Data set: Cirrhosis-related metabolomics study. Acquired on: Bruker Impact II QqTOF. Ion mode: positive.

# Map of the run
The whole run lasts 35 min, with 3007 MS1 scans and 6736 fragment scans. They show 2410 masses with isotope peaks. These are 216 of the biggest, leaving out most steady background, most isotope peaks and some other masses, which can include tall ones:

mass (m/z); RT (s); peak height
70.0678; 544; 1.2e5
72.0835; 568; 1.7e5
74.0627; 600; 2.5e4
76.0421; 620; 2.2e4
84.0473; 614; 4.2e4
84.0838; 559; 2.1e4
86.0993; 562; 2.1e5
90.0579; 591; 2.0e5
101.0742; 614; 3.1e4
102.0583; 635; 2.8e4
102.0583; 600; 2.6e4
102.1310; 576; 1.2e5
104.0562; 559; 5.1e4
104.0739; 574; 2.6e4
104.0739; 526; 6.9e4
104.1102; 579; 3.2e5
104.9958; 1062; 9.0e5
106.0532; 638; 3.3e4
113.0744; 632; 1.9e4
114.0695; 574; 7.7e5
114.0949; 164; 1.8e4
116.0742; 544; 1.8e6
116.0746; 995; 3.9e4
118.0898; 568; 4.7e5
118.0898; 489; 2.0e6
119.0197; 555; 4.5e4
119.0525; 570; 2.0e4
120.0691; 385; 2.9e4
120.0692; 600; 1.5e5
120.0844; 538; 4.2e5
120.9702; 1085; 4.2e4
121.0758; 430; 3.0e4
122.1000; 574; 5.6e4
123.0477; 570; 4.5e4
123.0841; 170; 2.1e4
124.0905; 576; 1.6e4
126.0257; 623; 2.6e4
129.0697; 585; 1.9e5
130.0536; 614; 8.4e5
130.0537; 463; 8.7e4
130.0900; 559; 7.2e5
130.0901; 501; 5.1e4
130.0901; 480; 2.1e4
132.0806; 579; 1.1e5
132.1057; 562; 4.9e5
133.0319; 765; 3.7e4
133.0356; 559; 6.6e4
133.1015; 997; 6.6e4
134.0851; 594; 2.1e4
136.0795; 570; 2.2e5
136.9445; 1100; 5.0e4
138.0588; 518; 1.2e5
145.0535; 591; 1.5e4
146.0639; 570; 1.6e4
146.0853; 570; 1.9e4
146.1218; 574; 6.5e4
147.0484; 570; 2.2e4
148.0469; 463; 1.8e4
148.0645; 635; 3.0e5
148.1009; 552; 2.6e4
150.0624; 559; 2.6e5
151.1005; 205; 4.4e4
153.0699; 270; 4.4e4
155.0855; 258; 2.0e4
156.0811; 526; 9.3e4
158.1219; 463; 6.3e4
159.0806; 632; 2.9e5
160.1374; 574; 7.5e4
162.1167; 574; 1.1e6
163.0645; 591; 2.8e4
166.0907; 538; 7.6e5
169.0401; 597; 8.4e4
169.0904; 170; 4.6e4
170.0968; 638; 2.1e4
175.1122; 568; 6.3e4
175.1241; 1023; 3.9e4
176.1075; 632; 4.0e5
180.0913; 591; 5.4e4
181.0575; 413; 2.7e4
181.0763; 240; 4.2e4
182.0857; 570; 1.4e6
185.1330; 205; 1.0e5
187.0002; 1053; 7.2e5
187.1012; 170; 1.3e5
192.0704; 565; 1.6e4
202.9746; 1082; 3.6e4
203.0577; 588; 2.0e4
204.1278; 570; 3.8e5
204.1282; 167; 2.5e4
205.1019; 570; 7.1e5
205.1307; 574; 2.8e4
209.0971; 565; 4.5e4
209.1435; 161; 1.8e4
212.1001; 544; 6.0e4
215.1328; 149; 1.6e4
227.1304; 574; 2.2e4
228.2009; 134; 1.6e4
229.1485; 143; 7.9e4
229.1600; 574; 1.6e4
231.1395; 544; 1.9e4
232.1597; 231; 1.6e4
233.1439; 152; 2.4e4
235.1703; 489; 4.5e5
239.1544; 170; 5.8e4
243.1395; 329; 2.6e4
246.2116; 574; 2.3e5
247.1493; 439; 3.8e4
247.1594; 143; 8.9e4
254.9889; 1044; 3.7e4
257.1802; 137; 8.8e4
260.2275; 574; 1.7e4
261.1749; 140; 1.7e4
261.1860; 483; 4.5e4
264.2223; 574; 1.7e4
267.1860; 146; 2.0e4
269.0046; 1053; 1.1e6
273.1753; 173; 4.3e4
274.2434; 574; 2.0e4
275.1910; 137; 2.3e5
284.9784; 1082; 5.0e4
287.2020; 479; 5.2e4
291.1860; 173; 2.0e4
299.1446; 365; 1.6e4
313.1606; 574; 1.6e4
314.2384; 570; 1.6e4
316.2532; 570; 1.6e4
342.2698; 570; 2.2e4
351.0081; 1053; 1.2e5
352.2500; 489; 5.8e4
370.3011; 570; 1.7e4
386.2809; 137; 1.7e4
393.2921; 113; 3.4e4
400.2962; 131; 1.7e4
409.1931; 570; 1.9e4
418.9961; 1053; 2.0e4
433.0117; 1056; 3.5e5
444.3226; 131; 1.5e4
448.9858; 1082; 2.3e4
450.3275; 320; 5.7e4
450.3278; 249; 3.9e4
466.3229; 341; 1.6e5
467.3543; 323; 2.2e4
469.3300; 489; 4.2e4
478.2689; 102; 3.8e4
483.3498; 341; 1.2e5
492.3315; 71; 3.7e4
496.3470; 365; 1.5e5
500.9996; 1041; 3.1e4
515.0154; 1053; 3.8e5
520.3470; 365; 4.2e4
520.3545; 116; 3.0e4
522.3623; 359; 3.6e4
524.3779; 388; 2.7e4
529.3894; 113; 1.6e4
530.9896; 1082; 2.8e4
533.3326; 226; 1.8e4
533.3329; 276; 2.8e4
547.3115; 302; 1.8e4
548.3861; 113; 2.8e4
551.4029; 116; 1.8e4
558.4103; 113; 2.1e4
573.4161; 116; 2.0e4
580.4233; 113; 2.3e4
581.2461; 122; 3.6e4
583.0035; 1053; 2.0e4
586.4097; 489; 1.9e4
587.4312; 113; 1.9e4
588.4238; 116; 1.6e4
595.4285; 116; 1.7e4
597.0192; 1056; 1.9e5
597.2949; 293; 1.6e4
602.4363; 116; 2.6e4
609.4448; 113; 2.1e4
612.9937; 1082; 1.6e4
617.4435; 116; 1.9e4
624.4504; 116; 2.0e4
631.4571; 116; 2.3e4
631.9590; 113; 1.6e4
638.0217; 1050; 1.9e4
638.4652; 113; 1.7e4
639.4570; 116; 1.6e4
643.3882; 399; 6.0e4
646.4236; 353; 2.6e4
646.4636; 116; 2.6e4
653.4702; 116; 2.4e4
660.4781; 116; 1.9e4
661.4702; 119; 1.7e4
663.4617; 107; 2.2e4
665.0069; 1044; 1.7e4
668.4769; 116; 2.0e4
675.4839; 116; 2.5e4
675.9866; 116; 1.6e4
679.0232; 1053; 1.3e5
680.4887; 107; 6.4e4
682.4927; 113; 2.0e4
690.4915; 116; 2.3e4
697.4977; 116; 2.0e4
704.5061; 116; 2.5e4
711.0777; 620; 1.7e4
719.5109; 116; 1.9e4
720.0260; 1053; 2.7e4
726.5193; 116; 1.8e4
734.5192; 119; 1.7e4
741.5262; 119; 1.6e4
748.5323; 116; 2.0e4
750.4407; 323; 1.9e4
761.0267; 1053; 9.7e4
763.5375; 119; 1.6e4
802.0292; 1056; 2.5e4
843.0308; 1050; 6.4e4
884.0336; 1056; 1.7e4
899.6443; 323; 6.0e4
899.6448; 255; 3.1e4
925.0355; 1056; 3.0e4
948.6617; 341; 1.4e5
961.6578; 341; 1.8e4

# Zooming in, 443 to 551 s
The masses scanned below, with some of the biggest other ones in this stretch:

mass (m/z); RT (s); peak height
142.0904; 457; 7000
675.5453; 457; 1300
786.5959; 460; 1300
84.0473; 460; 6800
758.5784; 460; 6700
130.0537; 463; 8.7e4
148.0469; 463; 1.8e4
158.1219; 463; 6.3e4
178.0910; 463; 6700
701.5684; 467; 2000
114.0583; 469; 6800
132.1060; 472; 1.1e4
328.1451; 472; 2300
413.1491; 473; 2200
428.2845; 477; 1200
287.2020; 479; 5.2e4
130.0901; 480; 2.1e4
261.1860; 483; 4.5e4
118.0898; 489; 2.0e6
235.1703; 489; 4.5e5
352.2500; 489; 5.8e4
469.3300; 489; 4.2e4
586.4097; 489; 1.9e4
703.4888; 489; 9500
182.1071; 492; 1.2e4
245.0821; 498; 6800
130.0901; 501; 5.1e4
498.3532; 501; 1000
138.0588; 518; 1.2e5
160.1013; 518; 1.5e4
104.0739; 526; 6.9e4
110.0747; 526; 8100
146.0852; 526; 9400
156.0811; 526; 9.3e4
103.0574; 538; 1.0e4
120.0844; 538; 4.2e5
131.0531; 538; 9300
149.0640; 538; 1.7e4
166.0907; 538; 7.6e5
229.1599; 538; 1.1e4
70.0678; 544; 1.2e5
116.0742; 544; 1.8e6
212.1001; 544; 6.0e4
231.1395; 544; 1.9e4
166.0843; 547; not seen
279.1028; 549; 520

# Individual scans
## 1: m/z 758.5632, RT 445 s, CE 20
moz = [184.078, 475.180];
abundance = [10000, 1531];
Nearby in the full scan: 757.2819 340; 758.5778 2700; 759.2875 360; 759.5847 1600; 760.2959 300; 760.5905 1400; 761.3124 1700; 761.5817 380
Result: A weak lead: PC 34:2, C42H80NO8P, [M+H]+. A better scan would help confirm this. Confidence 0.54.

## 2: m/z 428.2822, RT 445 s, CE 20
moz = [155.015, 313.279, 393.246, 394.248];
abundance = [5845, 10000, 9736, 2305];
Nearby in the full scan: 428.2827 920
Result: Mass differences fit H2O + NH3 to 393.246. Ion formula probably C19H43NO7P+. Another ion of the same compound would help confirm this.

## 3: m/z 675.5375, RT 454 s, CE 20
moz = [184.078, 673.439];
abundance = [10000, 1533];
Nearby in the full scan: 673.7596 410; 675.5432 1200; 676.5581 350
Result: C37H76N2O6P+; most likely C37H75N2O6P as [M+H]+. No structure assigned. A better scan would help confirm this. Confidence 0.85.

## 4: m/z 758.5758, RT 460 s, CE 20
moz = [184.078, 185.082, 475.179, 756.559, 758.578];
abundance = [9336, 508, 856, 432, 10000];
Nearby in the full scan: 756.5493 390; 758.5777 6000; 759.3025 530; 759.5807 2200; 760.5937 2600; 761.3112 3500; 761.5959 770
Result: Probably PC 34:2, C42H80NO8P, as [M+H]+. A better scan would help confirm this. Confidence 0.89.

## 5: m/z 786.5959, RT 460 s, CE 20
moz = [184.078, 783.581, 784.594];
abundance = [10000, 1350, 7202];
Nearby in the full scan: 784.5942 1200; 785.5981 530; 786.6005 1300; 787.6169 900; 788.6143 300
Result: Composition C44H85NO8P+; not identified further. Confidence 0.95. Likely class: Glycerophospholipids. A better scan would help confirm this.

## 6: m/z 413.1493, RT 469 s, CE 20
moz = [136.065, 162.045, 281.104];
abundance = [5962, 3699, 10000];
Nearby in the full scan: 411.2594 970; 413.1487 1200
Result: Likely metal adduct ion. Confidence 0.58.

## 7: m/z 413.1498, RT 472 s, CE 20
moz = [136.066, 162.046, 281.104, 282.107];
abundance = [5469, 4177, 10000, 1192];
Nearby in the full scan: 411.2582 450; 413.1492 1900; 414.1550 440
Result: Likely metal adduct ion. Confidence 0.58.

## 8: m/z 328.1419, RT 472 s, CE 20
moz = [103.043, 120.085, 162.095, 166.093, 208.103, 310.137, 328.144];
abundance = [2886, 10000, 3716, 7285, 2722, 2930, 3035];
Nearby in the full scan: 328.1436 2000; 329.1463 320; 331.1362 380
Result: Composition C15H22NO7+; not identified further. A better scan would help confirm this. Some main peaks are unassigned, so the spectrum may be mixed.

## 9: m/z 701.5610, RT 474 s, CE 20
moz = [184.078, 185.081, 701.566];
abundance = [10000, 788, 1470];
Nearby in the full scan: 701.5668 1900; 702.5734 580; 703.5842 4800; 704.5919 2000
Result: C39H78N2O6P+; most likely C39H77N2O6P as [M+H]+. No structure assigned. Confidence 0.91. Likely class: Sphingolipids. A better scan would help confirm this.

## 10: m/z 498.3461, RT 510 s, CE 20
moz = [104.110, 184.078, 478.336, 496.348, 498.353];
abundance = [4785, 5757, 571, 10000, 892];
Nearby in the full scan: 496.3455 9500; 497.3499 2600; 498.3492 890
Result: Ion formula probably C24H51NO7P+. The selected precursor is its M+2 isotope peak.

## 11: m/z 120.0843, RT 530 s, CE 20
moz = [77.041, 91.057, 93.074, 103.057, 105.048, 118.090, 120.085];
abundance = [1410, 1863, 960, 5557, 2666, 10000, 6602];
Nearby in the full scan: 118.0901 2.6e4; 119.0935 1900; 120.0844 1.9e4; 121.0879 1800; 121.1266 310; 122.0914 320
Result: Mass differences fit NH3 to 103.057. Ion formula probably C5H14NS+. Another ion of the same compound would help confirm this.

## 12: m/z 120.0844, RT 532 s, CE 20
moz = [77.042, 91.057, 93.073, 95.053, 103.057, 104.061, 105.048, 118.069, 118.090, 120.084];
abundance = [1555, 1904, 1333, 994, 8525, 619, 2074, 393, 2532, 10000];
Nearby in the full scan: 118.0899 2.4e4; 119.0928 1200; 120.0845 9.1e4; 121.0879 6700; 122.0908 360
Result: Mass differences fit NH3 to 103.057, HCN to 93.073. Ion formula probably C5H14NS+. Another ion of the same compound would help confirm this. Confidence 0.73.

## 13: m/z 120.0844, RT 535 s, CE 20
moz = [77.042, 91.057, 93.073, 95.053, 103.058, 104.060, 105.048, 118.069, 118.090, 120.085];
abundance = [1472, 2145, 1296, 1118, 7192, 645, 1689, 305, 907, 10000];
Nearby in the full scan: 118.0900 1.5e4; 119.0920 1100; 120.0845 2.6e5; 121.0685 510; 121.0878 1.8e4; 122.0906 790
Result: Mass differences fit NH3 to 103.058, HCN to 93.073. Ion formula probably C5H14NS+. Another ion of the same compound would help confirm this. Confidence 0.74.

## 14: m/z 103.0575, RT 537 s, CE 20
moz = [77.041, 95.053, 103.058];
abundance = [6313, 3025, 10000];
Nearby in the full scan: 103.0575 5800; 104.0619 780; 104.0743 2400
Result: Elutes with scan 11, which has this ion among its fragments, so it may be a piece formed before the scan. Without that clue: Ion formula probably C5H11S+. Confidence 0.76.
Candidates for C5H10S [M+H]+, with the chance of each: 2,3-dimethylthietane, CC1CSC1C, p=6% | Cyclopentanethiol, SC1CCCC1, p=4% | 2-methylbut-3-ene-1-thiol, C=CC(C)CS, p=3% | something else, p=87%

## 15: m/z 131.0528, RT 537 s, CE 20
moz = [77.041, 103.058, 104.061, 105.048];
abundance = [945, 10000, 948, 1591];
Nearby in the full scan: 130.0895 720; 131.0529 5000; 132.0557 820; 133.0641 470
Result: Mass differences fit CO to 103.058. Ion formula probably C6H11OS+. A better scan would help confirm this. Confidence 0.76.
Candidates for C6H10OS [M+H]+, with the chance of each: 3-propan-2-ylthietan-2-one, CC(C)C1CSC1=O, p=8% | 3,3-dimethyl-2-sulfanylidenebutanal, CC(C)(C)C(=S)C=O, p=3% | 3-methyl-1-methylsulfanylbut-3-en-2-one, C=C(C)C(=O)CSC, p=3% | something else, p=86%

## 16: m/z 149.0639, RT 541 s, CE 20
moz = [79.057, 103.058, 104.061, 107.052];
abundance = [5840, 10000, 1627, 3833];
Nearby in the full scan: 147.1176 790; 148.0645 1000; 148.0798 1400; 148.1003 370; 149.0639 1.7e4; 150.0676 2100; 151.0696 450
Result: Mass differences fit C2H2O to 107.052, CH2O2 to 103.058. Ion formula probably C6H13O2S+. Another ion of the same compound would help confirm this. Confidence 0.69.

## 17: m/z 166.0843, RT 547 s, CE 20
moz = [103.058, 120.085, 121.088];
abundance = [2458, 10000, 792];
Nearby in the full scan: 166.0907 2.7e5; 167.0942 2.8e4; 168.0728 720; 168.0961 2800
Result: Ion formula probably C7H13NNaO2+. Another ion of the same compound would help confirm this. Some main peaks are unassigned, so the spectrum may be mixed.

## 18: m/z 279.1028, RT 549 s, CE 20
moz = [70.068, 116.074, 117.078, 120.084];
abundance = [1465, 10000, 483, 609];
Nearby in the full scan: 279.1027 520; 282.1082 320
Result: Composition C10H19N2O5S+; not identified further. A better scan would help confirm this. Some main peaks are unassigned, so the spectrum may be mixed.

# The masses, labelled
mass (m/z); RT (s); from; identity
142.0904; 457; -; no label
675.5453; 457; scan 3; probably C37H75N2O6P [M+H]+
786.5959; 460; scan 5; probably C44H85NO8P+
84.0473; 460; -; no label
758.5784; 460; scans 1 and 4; likely PC 34:2, C42H80NO8P [M+H]+
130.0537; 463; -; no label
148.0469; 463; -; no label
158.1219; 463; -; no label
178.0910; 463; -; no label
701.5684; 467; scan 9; probably C39H77N2O6P [M+H]+
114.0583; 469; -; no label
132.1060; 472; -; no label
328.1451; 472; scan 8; probably C15H22NO7+ (the spectrum may be mixed)
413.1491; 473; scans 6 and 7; probably a metal adduct ion
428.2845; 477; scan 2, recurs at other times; tentatively C19H43NO7P+ (perhaps background, or a peak's tail)
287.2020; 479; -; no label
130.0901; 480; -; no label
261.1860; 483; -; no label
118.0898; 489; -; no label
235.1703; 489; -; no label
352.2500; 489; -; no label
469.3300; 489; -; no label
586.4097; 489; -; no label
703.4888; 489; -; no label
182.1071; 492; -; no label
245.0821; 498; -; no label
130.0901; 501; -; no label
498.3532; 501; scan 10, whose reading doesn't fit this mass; no label
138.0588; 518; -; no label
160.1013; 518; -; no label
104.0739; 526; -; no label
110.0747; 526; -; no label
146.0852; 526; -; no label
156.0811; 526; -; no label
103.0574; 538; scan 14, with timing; C5H11S+, probably an in-source fragment of the molecule that gives 120.0844 (tentatively C5H14NS+)
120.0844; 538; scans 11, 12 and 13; tentatively C5H14NS+
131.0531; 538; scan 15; tentatively C6H11OS+
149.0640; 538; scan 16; tentatively C6H13O2S+
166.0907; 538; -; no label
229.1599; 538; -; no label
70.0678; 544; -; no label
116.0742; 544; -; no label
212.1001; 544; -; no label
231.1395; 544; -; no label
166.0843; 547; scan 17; tentatively C7H13NNaO2+ (the spectrum may be mixed) (not in the survey scan, so doubtful)
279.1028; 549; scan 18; probably C10H19N2O5S+ (the spectrum may be mixed)